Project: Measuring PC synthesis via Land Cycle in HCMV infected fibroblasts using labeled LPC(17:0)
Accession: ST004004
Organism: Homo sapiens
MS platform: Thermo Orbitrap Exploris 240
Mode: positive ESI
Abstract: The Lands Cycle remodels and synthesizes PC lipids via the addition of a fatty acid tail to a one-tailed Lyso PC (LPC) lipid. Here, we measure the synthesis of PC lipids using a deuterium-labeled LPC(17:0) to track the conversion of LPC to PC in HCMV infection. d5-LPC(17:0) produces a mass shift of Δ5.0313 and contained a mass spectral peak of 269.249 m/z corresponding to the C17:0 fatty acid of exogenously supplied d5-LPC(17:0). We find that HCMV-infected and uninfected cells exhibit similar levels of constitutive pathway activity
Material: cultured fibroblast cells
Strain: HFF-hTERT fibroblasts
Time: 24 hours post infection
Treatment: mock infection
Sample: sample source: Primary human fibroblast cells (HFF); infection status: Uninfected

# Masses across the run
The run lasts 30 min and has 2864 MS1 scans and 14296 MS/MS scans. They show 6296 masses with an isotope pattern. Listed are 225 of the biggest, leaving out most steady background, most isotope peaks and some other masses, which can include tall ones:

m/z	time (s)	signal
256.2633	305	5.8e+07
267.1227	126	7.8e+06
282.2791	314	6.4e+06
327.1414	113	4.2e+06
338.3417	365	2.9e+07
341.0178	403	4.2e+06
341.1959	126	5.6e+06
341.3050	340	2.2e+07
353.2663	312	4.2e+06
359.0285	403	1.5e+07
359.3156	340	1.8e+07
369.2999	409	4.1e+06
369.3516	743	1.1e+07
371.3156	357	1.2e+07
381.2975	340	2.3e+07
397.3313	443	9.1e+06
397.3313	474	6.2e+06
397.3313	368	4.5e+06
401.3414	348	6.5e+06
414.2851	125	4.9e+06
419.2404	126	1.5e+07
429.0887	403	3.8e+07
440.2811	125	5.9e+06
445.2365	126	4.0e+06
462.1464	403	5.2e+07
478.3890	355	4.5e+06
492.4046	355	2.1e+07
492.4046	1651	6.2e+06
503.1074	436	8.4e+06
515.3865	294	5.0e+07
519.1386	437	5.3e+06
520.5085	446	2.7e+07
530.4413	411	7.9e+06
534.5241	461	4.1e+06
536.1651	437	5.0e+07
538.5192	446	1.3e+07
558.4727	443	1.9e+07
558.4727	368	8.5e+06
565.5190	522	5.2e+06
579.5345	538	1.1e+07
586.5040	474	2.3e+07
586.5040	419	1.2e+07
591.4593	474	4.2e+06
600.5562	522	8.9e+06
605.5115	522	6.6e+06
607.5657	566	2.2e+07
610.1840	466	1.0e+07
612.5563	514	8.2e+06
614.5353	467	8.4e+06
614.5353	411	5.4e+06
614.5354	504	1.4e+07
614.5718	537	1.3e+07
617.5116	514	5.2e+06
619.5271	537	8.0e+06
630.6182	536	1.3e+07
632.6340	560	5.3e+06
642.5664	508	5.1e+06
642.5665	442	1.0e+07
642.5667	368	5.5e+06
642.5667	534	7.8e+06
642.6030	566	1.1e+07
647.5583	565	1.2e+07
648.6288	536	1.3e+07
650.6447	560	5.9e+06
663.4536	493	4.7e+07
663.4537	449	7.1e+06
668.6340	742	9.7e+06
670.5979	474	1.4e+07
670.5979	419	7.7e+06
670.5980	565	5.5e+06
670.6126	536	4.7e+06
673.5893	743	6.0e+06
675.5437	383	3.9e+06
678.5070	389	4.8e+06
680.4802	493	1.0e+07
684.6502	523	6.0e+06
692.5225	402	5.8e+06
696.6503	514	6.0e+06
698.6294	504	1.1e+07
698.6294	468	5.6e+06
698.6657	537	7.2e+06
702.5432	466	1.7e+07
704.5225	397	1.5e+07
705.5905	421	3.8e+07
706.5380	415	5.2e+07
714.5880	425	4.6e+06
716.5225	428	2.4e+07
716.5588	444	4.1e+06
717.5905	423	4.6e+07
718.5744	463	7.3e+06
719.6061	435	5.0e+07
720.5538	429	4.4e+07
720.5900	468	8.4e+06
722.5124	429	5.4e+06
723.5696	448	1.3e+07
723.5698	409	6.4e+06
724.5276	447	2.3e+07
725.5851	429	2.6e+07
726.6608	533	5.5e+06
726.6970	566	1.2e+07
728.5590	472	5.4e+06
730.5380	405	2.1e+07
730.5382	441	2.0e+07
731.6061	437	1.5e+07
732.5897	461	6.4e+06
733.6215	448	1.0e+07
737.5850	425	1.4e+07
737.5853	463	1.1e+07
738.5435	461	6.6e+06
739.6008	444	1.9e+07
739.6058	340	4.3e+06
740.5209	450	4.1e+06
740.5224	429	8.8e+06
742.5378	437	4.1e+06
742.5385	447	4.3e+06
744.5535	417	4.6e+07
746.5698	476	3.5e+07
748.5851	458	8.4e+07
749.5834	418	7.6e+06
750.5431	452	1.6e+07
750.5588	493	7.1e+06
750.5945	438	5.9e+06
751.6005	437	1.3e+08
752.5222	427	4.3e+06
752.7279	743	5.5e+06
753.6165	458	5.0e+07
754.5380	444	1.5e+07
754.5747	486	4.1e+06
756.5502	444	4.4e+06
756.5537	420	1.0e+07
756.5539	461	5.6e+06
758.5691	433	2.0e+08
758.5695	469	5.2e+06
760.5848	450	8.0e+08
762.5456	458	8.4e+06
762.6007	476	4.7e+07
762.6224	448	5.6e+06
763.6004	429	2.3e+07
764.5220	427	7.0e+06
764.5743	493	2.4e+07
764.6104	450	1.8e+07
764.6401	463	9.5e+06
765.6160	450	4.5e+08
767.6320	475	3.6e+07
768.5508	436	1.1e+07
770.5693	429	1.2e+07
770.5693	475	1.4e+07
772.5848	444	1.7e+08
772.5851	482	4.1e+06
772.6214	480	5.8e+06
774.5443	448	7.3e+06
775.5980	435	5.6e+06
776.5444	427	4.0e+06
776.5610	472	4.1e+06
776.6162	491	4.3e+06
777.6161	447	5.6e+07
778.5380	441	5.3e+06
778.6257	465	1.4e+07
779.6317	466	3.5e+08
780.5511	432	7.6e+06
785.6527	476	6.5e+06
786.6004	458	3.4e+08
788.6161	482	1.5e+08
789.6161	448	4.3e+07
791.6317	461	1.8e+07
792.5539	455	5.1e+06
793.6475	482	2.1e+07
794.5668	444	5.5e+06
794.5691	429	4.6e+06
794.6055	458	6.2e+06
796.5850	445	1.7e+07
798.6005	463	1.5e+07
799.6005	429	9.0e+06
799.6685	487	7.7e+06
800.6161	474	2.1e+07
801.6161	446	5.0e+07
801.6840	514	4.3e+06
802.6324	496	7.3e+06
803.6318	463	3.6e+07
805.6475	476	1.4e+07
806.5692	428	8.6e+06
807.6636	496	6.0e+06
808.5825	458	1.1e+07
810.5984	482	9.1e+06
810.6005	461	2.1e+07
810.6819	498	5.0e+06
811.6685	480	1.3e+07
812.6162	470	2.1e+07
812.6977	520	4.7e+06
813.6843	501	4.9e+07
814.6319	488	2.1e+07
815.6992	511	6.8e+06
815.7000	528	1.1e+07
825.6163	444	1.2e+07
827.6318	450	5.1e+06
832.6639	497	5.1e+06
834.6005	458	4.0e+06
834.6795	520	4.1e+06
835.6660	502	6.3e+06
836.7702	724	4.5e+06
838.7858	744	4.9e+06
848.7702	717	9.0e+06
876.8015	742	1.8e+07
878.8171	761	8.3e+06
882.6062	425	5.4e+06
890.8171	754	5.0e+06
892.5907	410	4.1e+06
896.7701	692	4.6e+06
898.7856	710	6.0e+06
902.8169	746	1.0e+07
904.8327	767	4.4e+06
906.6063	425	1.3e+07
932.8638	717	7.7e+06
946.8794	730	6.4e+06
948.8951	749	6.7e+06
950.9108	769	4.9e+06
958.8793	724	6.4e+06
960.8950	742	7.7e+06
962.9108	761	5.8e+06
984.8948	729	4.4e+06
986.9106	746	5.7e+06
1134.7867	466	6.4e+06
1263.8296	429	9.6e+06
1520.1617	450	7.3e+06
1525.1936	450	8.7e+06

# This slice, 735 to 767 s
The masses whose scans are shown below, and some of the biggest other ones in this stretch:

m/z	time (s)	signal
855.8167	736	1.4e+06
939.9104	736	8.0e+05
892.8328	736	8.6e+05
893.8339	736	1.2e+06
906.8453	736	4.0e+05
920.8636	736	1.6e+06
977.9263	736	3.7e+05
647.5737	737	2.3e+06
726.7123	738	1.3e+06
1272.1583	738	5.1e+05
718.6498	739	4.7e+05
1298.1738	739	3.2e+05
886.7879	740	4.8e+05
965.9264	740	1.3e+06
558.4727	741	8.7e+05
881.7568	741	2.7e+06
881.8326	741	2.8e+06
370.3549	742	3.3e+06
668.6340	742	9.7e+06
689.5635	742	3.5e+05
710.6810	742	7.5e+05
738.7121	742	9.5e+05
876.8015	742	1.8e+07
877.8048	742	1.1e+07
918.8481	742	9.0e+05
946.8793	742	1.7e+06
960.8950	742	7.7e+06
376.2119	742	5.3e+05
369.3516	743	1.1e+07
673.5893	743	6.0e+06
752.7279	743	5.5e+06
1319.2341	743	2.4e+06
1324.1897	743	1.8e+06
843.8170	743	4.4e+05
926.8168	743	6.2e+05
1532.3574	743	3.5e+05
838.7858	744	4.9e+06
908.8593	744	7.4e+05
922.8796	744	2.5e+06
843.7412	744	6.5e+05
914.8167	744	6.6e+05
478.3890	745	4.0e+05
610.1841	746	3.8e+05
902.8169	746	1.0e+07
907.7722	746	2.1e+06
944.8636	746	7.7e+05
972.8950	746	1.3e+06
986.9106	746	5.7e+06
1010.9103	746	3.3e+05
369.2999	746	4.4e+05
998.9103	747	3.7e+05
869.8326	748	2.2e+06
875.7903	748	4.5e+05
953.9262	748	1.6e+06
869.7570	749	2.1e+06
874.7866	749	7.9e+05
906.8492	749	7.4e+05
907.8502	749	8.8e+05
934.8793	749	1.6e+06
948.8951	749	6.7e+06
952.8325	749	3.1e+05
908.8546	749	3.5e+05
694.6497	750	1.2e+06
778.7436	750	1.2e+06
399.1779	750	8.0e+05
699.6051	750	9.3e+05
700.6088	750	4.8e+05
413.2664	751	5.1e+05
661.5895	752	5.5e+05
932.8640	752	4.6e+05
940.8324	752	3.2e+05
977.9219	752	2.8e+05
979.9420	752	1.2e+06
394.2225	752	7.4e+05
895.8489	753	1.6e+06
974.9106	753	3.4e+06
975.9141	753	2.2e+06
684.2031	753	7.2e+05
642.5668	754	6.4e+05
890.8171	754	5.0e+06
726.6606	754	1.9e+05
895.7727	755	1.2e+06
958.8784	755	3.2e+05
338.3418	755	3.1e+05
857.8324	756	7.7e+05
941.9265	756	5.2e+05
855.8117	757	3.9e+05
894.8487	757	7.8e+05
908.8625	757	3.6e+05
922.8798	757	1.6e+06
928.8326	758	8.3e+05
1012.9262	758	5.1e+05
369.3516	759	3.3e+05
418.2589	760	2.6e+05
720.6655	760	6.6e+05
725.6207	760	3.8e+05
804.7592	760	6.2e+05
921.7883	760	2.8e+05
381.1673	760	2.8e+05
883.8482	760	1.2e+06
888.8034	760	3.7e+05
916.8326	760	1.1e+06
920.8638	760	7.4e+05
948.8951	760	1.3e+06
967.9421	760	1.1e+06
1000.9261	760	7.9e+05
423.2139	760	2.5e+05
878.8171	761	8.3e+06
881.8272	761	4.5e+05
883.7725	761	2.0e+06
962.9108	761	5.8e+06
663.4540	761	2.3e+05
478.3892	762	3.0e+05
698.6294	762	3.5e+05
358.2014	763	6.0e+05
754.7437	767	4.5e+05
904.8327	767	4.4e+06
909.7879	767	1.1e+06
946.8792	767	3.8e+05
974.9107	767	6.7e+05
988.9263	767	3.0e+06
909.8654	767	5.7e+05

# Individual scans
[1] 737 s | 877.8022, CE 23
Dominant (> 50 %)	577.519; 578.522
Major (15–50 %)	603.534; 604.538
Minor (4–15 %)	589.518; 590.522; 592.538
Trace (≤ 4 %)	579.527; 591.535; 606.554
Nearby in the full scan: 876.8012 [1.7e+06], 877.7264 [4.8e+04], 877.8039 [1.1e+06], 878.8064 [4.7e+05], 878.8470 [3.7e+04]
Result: Composition C55H106NO6+; not identified further. The selected precursor is its M+1 isotope peak.

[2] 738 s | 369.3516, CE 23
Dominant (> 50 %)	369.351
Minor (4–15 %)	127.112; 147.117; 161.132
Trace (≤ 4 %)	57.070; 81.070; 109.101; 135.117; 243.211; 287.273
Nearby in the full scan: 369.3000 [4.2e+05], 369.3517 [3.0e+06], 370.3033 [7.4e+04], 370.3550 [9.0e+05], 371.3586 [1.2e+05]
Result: Composition C27H45+; not identified further. Possibly formed in the source. (p = 1.00).
Peaks: 57.070 C4H9+; 81.070 C6H9+; 109.101 C8H13+; 135.117 C10H15+; 147.117 C11H15+; 161.132 C12H17+; 243.211 C18H27+; 287.273 C21H35+ loss of C6H10; 369.351 C27H45+ (precursor)

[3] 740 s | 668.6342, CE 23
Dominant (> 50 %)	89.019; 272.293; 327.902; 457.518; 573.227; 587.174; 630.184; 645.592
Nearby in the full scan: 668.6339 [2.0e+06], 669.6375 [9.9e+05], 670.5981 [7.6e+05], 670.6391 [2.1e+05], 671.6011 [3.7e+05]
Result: Composition C45H82NO2+; not identified further. This scan alone may not settle the call. Some main peaks are unassigned, so the spectrum may be mixed.

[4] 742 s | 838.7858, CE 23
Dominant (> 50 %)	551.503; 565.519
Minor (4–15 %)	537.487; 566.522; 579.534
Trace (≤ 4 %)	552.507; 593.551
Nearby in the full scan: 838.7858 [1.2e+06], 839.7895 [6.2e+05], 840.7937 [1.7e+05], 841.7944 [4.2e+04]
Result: [M+NH4]+ of TG 49:0, C52H100O6 (rule-based lipid annotation). Only the total of carbons and double bonds is known.
Peaks: 537.487 C34H65O4+; 551.503 C35H67O4+; 565.519 C36H69O4+; 579.534 C37H71O4+

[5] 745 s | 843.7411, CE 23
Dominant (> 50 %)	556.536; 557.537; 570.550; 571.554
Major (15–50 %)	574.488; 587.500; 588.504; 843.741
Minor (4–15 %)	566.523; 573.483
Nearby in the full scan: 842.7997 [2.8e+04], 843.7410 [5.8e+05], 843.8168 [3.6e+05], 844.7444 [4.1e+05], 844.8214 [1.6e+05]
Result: Elutes with scan 4, and the two masses fit one molecule, C52H100O6, as [M+NH4]+ there and [M+Na]+ here. That would make the ion C52H100NaO6+.

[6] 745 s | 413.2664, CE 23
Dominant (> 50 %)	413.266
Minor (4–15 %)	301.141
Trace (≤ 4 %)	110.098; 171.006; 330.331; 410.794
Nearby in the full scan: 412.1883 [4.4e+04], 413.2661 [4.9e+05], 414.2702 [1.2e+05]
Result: Tentatively Diisooctyl phthalate, CC(C)CCCCCOC(=O)c1ccccc1C(=O)OCCCCCC(C)C or a related isomer (C24H38O4, [M+Na]+). (p = 0.62).
Peaks: 301.141 C16H22NaO4+; 413.266 C24H38NaO4+ (precursor)

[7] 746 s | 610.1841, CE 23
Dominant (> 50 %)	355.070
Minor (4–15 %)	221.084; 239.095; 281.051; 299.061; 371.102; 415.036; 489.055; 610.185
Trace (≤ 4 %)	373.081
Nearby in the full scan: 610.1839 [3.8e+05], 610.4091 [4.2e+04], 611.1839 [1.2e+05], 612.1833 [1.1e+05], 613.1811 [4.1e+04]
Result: Reads as siloxane background ion. (p = 0.95)

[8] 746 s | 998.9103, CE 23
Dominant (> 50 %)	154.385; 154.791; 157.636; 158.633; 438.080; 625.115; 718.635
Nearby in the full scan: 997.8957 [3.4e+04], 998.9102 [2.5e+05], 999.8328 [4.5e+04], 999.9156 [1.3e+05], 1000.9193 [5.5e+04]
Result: Tentative composition C64H120NO6+. Some main peaks are unassigned, so the spectrum may be mixed.

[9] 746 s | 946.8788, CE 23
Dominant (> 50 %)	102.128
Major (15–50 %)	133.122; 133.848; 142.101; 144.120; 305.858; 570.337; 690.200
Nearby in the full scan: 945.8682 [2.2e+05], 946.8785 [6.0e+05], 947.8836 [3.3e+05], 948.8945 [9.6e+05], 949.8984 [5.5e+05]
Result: Tentative composition C60H116NO6+. Some main peaks are unassigned, so the spectrum may be mixed.

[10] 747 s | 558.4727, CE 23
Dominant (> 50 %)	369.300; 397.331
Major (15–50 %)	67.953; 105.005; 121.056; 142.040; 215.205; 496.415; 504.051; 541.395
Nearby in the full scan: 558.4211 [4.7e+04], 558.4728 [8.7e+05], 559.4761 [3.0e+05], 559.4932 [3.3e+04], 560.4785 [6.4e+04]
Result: Tentative composition C32H64NO6+.
Peaks: 369.300 C22H41O4+; 397.331 C24H45O4+

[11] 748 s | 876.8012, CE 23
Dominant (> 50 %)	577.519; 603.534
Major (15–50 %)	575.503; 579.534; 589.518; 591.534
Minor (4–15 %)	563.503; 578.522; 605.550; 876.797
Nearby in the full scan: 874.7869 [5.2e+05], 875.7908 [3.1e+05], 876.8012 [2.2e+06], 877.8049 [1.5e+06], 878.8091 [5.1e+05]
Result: Level 3: TG 52:2 | C55H102O6 | [M+NH4]+.
Peaks: 563.503 C36H67O4+; 575.503 C37H67O4+; 577.519 C37H69O4+; 579.534 C37H71O4+; 589.518 C38H69O4+; 591.534 C38H71O4+; 603.534 C39H71O4+; 605.550 C39H73O4+; 876.797 C55H106NO6+ (precursor)

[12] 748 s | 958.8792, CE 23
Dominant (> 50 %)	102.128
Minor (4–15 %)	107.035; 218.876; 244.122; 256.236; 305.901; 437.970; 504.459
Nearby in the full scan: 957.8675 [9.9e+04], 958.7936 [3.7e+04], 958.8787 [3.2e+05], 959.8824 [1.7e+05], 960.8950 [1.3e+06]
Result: Tentative composition C61H116NO6+. (p = 0.74)

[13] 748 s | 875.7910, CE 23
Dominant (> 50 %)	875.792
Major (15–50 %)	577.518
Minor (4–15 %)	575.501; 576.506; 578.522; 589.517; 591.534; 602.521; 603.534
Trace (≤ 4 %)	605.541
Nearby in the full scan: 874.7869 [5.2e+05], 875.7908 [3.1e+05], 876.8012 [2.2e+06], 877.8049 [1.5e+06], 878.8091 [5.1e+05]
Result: Tentative composition C55H104NO6+.

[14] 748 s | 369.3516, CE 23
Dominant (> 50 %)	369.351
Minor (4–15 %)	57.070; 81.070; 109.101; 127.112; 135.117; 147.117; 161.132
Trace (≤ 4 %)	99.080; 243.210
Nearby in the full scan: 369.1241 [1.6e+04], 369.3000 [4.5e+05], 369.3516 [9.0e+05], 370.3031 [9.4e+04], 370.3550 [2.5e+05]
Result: Composition C27H45+; not identified further. Possibly formed in the source. (p = 1.00).
Peaks: 57.070 C4H9+; 81.070 C6H9+; 109.101 C8H13+; 135.117 C10H15+; 147.117 C11H15+; 161.132 C12H17+; 243.210 C18H27+; 369.351 C27H45+ (precursor)

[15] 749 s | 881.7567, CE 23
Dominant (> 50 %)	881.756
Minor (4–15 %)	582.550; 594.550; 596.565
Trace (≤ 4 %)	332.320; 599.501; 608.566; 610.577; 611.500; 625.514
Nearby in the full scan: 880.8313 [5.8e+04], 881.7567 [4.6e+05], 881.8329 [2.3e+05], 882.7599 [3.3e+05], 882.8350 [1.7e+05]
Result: Comes out with scan 11, and the two masses fit one molecule, C55H102O6, as [M+NH4]+ there and [M+Na]+ here. So this ion is probably C55H102NaO6+.

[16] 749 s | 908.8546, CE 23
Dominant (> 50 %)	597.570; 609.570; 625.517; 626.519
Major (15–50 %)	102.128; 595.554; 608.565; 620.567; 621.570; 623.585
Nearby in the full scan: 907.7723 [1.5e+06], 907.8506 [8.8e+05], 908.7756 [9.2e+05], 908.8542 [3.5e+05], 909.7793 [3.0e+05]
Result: Tentative composition C57H112NO6+. The selected precursor is its M+2 isotope peak. (p = 0.60) The spectrum may be mixed.

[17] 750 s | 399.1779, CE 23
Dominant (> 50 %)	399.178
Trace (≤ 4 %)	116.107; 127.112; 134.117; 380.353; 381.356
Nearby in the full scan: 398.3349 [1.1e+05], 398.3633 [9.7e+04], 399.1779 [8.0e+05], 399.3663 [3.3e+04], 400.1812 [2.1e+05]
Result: Tentative composition C21H28NaO6+. This ion alone may not settle the call.

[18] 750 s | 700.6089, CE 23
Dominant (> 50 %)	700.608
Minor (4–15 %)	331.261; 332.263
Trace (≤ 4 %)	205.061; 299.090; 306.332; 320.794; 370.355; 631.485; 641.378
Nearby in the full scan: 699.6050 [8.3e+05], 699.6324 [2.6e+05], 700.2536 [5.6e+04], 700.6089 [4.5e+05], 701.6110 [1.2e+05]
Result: Tentative composition C47H80NaO2+. The selected precursor is its M+1 isotope peak.

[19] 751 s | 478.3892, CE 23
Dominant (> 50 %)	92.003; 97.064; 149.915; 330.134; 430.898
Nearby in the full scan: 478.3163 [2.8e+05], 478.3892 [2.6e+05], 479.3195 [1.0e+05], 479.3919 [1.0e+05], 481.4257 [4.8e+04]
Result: Tentative composition C29H52NO4+. This scan alone may not settle the call. Some main peaks are unassigned, so the spectrum may be mixed. The spectrum may be mixed.

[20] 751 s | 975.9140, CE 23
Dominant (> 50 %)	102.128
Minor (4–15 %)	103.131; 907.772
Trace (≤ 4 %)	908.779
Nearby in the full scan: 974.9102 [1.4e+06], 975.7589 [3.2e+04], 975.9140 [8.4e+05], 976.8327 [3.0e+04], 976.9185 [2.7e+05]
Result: Tentative composition C62H120NO6+. The selected precursor is its M+1 isotope peak. (p = 0.87)

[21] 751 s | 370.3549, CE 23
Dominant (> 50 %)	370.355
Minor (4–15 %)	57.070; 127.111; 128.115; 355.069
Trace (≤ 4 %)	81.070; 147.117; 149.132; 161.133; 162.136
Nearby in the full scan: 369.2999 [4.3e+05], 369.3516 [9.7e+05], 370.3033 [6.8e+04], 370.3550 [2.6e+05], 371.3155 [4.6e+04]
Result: Composition C27H45+; not identified further. The selected precursor is its M+1 isotope peak.

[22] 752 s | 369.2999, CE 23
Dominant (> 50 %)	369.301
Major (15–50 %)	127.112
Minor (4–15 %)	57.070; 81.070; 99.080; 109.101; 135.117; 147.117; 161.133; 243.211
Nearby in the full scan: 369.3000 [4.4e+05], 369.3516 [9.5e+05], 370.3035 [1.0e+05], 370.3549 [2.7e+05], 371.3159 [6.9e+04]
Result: Tentative composition C22H41O4+. The spectrum may be mixed.
Peaks: 57.070 C4H9+; 81.070 C6H9+; 99.080 C6H11O+; 109.101 C8H13+; 127.112 C8H15O+; 135.117 C10H15+; 147.117 C11H15+; 161.133 C12H17+; 369.301 C22H41O4+ (precursor)

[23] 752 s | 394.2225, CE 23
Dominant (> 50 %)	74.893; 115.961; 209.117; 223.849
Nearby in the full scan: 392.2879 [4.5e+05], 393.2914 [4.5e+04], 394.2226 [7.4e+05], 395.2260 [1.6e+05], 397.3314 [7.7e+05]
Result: Tentative composition C21H32NO6+.

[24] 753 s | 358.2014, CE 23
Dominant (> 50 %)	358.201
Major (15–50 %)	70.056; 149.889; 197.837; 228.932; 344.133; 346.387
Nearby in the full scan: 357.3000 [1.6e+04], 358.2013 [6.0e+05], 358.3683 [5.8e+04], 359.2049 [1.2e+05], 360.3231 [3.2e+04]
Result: Tentative composition C21H28NO4+. This scan alone may not settle the call.

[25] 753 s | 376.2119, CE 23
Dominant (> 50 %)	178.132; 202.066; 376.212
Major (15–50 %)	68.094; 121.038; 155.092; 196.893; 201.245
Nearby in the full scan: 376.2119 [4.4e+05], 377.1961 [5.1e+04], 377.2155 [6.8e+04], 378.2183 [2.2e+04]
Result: Tentative composition C21H30NO5+. This scan alone may not settle the call. Some main peaks are unassigned, so the spectrum may be mixed.

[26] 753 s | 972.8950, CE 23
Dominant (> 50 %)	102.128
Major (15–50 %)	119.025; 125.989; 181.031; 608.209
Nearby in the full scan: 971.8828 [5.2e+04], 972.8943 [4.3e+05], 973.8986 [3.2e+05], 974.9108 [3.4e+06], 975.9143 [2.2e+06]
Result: Tentative composition C62H118NO6+. Some main peaks are unassigned, so the spectrum may be mixed.

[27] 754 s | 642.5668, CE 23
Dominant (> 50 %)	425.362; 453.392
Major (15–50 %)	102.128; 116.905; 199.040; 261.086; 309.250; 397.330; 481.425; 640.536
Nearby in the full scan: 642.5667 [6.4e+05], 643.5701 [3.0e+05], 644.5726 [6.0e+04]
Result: Composition C38H76NO6+; not identified further.

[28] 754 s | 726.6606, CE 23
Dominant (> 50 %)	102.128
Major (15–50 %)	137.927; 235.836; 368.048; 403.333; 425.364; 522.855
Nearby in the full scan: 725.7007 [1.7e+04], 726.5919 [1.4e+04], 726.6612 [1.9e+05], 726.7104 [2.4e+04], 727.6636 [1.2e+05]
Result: Tentative composition C44H88NO6+.

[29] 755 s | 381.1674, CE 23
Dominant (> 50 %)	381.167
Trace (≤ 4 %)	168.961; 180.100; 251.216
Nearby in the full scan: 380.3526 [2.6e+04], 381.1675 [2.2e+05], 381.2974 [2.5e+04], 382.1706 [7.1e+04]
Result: Tentative composition C21H26NaO5+. This ion alone may not settle the call.

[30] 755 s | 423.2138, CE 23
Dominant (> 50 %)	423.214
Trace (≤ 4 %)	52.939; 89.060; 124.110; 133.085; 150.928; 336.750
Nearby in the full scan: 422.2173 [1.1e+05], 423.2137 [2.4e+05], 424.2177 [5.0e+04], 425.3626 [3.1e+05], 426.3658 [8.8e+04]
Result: Tentative composition C24H32NaO5+. This ion alone may not settle the call.

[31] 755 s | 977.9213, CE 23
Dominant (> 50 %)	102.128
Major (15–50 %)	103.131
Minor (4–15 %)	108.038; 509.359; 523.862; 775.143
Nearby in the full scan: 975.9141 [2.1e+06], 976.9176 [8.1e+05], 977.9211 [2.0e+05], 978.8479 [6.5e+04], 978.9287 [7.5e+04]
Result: Tentative composition C61H121N2O6+. This ion alone may not settle the call. (p = 0.80).
Peaks: 102.128 C6H16N+

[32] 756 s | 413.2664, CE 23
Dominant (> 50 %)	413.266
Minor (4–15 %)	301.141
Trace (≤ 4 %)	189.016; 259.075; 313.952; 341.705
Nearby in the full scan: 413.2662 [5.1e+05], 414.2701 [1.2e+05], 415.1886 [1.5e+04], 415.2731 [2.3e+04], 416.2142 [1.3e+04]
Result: Likely Dioctyl Phthalate, CCCCCCCCOC(=O)c1ccccc1C(=O)OCCCCCCCC or a close isomer (C24H38O4, [M+Na]+). (p = 0.78). Class: Benzene and substituted derivatives.
Peaks: 189.016 C8H6NaO4+; 301.141 C16H22NaO4+; 413.266 C24H38NaO4+ (precursor)
Ranked candidates for C24H38O4 [M+Na]+: Dioctyl Phthalate, CCCCCCCCOC(=O)c1ccccc1C(=O)OCCCCCCCC, p=0.48; Diisooctyl phthalate, CC(C)CCCCCOC(=O)c1ccccc1C(=O)OCCCCCC(C)C, p=0.13; CCCCCCC(C)OC(=O)c1ccccc1C(=O)OC(C)CCCCCC, p=0.03; something else, p=0.36

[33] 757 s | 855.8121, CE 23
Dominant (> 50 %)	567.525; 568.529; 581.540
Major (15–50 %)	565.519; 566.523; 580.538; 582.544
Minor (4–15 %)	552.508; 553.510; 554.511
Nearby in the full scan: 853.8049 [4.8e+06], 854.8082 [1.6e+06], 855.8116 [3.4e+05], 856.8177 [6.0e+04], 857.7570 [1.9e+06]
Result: Tentative composition C52H107N2O6+. This ion alone may not settle the call.

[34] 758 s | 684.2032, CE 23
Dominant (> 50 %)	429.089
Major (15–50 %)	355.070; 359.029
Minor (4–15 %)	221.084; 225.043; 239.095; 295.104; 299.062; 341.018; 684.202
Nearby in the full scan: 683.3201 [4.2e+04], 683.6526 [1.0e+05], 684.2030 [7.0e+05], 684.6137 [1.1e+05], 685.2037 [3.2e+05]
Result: Reads as siloxane background ion. (p = 0.95)

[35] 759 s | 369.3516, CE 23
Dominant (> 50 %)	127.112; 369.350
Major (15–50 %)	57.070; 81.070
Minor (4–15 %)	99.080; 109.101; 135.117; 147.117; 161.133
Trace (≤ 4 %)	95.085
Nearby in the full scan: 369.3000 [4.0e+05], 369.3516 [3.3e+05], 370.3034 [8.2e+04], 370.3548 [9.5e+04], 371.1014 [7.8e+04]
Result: Composition C27H45+; not identified further. This scan alone may not settle the call. The spectrum may be mixed.

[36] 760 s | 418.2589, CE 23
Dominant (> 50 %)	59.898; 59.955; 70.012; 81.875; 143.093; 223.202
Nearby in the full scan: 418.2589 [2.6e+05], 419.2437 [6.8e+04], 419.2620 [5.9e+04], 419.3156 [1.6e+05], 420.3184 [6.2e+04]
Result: Tentative composition C24H36NO5+. This scan alone may not settle the call. Some main peaks are unassigned, so the spectrum may be mixed.

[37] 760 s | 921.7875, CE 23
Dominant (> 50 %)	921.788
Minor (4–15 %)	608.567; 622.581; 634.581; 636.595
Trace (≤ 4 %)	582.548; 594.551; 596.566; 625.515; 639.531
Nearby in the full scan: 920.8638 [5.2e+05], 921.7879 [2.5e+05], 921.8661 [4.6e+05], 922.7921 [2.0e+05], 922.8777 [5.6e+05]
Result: Composition C58H106NaO6+; not identified further. This ion alone may not settle the call. The spectrum may be mixed.

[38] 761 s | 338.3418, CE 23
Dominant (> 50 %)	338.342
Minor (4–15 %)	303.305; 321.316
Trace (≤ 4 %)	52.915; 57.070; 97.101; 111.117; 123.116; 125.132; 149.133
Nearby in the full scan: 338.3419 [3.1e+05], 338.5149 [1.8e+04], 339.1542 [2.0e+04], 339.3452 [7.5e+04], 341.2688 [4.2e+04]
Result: A weak lead: FA 22:1 amide, C22H43NO, [M+H]+. (p = 0.61).
Peaks: 57.070 C4H9+; 97.101 C7H13+; 111.117 C8H15+; 123.116 C9H15+; 125.132 C9H17+; 149.133 C11H17+; 303.305 C22H39+ loss of H2O + NH3; 321.316 C22H41O+ loss of NH3; 338.342 C22H44NO+ (precursor)

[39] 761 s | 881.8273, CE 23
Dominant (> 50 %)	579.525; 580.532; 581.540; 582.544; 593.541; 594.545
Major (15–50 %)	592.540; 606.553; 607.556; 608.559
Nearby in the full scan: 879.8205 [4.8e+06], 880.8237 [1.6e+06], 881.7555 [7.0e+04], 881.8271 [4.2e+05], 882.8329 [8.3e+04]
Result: Composition C54H109N2O6+; not identified further. This ion alone may not settle the call.

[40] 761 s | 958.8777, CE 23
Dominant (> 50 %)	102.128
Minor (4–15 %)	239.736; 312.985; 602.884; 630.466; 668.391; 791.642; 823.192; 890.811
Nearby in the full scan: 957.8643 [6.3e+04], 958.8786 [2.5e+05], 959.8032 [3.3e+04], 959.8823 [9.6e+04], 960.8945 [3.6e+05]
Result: Composition C61H116NO6+; not identified further. This scan alone may not settle the call. (p = 0.91)

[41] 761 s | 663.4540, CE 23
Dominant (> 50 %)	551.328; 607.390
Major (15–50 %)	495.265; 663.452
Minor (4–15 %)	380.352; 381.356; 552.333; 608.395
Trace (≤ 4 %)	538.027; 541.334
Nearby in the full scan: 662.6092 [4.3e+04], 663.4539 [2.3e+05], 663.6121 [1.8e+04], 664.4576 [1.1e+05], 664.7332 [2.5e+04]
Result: Likely Tris(2,4-di-tert-butylphenyl)phosphate, CC(C)(C)c1ccc(OP(=O)(Oc2ccc(C(C)(C)C)cc2C(C)(C)C)Oc2ccc(C(C)(C)C)cc2C(C)(C)C)c(C(C)(C)C)c1 (C42H63O4P, [M+H]+). (p = 0.78).
Peaks: 495.265 C30H40O4P+; 551.328 C34H48O4P+; 607.390 C38H56O4P+ loss of C4H8; 663.452 C42H64O4P+ (precursor)
Ranked candidates for C42H63O4P [M+H]+: Tris(2,4-di-tert-butylphenyl)phosphate, CC(C)(C)c1ccc(OP(=O)(Oc2ccc(C(C)(C)C)cc2C(C)(C)C)Oc2ccc(C(C)(C)C)cc2C(C)(C)C)c(C(C)(C)C)c1, p=0.78; something else, p=0.22

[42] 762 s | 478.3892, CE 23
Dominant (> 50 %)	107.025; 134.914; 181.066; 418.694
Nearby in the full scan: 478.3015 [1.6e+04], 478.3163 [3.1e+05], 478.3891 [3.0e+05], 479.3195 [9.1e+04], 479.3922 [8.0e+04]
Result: Tentative composition C29H52NO4+. This scan alone may not settle the call. Some main peaks are unassigned, so the spectrum may be mixed. The spectrum may be mixed.

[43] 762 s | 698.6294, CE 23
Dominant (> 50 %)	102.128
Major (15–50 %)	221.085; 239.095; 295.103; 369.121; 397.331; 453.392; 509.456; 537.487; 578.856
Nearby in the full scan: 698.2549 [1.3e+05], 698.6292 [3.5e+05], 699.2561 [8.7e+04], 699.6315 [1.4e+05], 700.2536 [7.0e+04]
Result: Composition C42H84NO6+; not identified further.

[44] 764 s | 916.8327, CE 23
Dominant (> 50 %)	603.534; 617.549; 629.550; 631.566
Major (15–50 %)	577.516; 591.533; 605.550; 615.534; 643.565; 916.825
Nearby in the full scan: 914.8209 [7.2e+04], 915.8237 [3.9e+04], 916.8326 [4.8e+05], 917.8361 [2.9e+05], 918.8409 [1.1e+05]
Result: Lipid: TG 55:3 (C58H106O6, [M+NH4]+).
Peaks: 603.534 C39H71O4+; 605.550 C39H73O4+; 615.534 C40H71O4+; 617.549 C40H73O4+; 629.550 C41H73O4+; 631.566 C41H75O4+; 643.565 C42H75O4+; 916.825 C58H110NO6+ (precursor)

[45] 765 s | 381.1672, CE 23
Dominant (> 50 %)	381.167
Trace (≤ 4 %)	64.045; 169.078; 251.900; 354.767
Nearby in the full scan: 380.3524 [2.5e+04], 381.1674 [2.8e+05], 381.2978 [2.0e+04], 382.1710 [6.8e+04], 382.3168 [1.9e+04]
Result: Tentative composition C21H26NaO5+. This ion alone may not settle the call.

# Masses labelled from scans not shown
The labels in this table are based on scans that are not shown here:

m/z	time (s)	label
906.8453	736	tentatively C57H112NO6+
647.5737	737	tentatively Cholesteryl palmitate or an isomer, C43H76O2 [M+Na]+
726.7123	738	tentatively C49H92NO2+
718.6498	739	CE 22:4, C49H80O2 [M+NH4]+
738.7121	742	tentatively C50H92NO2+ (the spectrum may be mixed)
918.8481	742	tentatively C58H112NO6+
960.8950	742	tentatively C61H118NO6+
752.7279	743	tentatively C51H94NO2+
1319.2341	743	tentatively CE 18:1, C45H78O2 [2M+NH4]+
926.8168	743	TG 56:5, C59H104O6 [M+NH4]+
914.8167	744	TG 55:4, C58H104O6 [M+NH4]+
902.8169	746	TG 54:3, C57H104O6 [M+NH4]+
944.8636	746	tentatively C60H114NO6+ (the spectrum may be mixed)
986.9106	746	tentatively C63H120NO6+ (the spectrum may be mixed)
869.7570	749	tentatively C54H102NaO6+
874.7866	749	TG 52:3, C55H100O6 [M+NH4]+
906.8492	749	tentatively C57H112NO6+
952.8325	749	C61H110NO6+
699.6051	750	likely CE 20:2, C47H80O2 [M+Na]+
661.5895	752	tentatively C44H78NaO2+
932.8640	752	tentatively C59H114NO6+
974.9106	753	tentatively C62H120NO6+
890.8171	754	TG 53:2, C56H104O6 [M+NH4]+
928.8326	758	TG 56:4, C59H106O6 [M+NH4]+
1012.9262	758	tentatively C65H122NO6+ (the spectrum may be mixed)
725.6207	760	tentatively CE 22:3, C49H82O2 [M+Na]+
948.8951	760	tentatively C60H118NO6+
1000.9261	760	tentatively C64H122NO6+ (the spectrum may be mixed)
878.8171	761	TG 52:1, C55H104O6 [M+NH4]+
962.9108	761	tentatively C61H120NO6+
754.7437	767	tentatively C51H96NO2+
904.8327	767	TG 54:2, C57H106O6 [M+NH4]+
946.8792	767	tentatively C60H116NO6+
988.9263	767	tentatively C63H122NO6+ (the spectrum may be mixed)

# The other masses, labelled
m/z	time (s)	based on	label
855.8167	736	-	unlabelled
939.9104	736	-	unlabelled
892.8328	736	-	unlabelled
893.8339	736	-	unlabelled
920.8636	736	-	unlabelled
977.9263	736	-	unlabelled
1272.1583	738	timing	probably [2M+Na]+ of the molecule that gives 647.5737 (tentatively Cholesteryl palmitate or an isomer)
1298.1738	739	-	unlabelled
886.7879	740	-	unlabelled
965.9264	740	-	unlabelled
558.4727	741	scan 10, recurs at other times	tentatively C32H64NO6+ (perhaps background, or a peak's tail)
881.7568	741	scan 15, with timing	probably [M+Na]+ of the molecule that gives 876.8015 (TG 52:2)
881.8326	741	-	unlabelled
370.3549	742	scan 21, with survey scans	probably an isotope peak of 369.3516
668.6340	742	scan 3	probably C45H82NO2+ (the spectrum may be mixed), which with 673.5893 and 689.5635 fits [M+NH4]+ of C45H78O2
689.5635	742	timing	probably [M+K]+ of the molecule that gives 668.6340 (C45H78O2)
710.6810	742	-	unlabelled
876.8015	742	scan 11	TG 52:2, C55H102O6 [M+NH4]+
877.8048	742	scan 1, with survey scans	probably an isotope peak of 876.8015
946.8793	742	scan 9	tentatively C60H116NO6+ (the spectrum may be mixed)
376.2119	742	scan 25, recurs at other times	tentatively C21H30NO5+ (the spectrum may be mixed) (perhaps background, or a peak's tail)
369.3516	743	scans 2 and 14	C27H45+
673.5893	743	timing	probably [M+Na]+ of the molecule that gives 668.6340 (C45H78O2)
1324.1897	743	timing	probably [2M+Na]+ of the molecule that gives 1319.2341 (tentatively CE 18:1)
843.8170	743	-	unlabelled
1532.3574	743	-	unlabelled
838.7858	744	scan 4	TG 49:0, C52H100O6 [M+NH4]+
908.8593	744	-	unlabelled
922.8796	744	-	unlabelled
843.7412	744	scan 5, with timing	probably [M+Na]+ of the molecule that gives 838.7858 (TG 49:0)
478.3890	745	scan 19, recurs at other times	tentatively C29H52NO4+ (the spectrum may be mixed) (perhaps background, or a peak's tail)
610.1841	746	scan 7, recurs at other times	probably a siloxane background ion (perhaps background, or a peak's tail)
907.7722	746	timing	probably [M+Na]+ of the molecule that gives 902.8169 (TG 54:3)
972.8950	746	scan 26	tentatively C62H118NO6+ (the spectrum may be mixed)
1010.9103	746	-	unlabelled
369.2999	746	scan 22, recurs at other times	tentatively C22H41O4+ (the spectrum may be mixed) (perhaps background, or a peak's tail)
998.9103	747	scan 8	tentatively C64H120NO6+ (the spectrum may be mixed)
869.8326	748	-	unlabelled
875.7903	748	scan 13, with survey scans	probably an isotope peak of 874.7866
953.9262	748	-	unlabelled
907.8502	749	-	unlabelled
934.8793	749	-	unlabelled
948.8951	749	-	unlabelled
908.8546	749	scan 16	perhaps an isotope peak of C57H112NO6+
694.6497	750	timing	probably [M+NH4]+ of the molecule that gives 699.6051 (likely CE 20:2)
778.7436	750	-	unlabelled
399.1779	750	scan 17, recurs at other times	tentatively C21H28NaO6+ (perhaps background, or a peak's tail)
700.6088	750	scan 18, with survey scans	probably an isotope peak of 699.6051
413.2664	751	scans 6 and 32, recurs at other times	likely Dioctyl Phthalate or an isomer, C24H38O4 [M+Na]+, usually a lab contaminant (perhaps background, or a peak's tail)
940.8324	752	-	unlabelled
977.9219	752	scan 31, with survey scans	probably an isotope peak of 974.9106, and not the ion that its scan alone suggests
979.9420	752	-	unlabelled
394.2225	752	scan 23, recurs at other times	tentatively C21H32NO6+ (perhaps background, or a peak's tail)
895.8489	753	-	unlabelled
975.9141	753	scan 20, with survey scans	probably an isotope peak of 974.9106
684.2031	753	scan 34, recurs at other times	probably a siloxane background ion (perhaps background, or a peak's tail)
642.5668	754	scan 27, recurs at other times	probably C38H76NO6+ (perhaps background, or a peak's tail)
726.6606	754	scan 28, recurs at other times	tentatively C44H88NO6+ (perhaps background, or a peak's tail)
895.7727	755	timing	probably [M+Na]+ of the molecule that gives 890.8171 (TG 53:2)
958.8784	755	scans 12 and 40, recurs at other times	tentatively C61H116NO6+ (perhaps background, or a peak's tail)
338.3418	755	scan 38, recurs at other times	tentatively FA 22:1 amide, C22H43NO [M+H]+, usually a lab contaminant (perhaps background, or a peak's tail)
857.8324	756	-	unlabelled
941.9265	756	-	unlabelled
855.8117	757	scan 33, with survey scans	probably an isotope peak of 852.8016, and not the ion that its scan alone suggests
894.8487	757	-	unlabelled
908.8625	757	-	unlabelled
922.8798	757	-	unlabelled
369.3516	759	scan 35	probably C27H45+ (the spectrum may be mixed)
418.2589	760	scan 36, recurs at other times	tentatively C24H36NO5+ (the spectrum may be mixed) (perhaps background, or a peak's tail)
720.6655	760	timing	probably [M+NH4]+ of the molecule that gives 725.6207 (tentatively CE 22:3)
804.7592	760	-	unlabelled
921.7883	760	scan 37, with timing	probably [M+Na]+ of the molecule that gives 916.8326 (TG 55:3)
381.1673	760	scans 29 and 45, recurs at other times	tentatively C21H26NaO5+ (perhaps background, or a peak's tail)
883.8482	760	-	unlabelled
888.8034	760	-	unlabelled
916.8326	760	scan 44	TG 55:3, C58H106O6 [M+NH4]+
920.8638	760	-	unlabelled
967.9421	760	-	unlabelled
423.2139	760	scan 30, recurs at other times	tentatively C24H32NaO5+ (perhaps background, or a peak's tail)
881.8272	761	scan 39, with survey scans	probably an isotope peak of 878.8171, and not the ion that its scan alone suggests
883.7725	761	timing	probably [M+Na]+ of the molecule that gives 878.8171 (TG 52:1)
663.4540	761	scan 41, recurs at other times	likely Tris(2,4-di-tert-butylphenyl)phosphate, C42H63O4P [M+H]+, usually a lab contaminant (perhaps background, or a peak's tail)
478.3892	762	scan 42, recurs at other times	tentatively C29H52NO4+ (the spectrum may be mixed) (perhaps background, or a peak's tail)
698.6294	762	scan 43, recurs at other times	probably C42H84NO6+ (perhaps background, or a peak's tail)
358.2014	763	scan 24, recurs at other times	tentatively C21H28NO4+ (perhaps background, or a peak's tail)
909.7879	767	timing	probably [M+Na]+ of the molecule that gives 904.8327 (TG 54:2)
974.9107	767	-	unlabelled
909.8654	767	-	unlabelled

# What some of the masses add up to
- At 737 s, 2 masses probably come from one molecule, tentatively Cholesteryl palmitate or an isomer (C43H76O2): 647.5737 [M+Na]+ and 1272.1583 [2M+Na]+.
- At 742 s, 2 masses probably come from one molecule, TG 52:2 (C55H102O6): 876.8015 [M+NH4]+ and 881.7568 [M+Na]+.
- At 742 s, 3 masses probably come from one molecule, C45H78O2: 668.6340 [M+NH4]+, 673.5893 [M+Na]+ and 689.5635 [M+K]+.
- At 743 s, 2 masses probably come from one molecule, tentatively CE 18:1 (C45H78O2): 1319.2341 [2M+NH4]+ and 1324.1897 [2M+Na]+.
- At 744 s, 2 masses probably come from one molecule, TG 49:0 (C52H100O6): 838.7858 [M+NH4]+ and 843.7412 [M+Na]+.
- At 746 s, 2 masses probably come from one molecule, TG 54:3 (C57H104O6): 902.8169 [M+NH4]+ and 907.7722 [M+Na]+.
- At 750 s, 2 masses probably come from one molecule, likely CE 20:2 (C47H80O2): 699.6051 [M+Na]+ and 694.6497 [M+NH4]+.
- At 754 s, 2 masses probably come from one molecule, TG 53:2 (C56H104O6): 890.8171 [M+NH4]+ and 895.7727 [M+Na]+.
- At 760 s, 2 masses probably come from one molecule, tentatively CE 22:3 (C49H82O2): 725.6207 [M+Na]+ and 720.6655 [M+NH4]+.
- At 760 s, 2 masses probably come from one molecule, TG 55:3 (C58H106O6): 916.8326 [M+NH4]+ and 921.7883 [M+Na]+.
- At 761 s, 2 masses probably come from one molecule, TG 52:1 (C55H104O6): 878.8171 [M+NH4]+ and 883.7725 [M+Na]+.
- At 767 s, 2 masses probably come from one molecule, TG 54:2 (C57H106O6): 904.8327 [M+NH4]+ and 909.7879 [M+Na]+.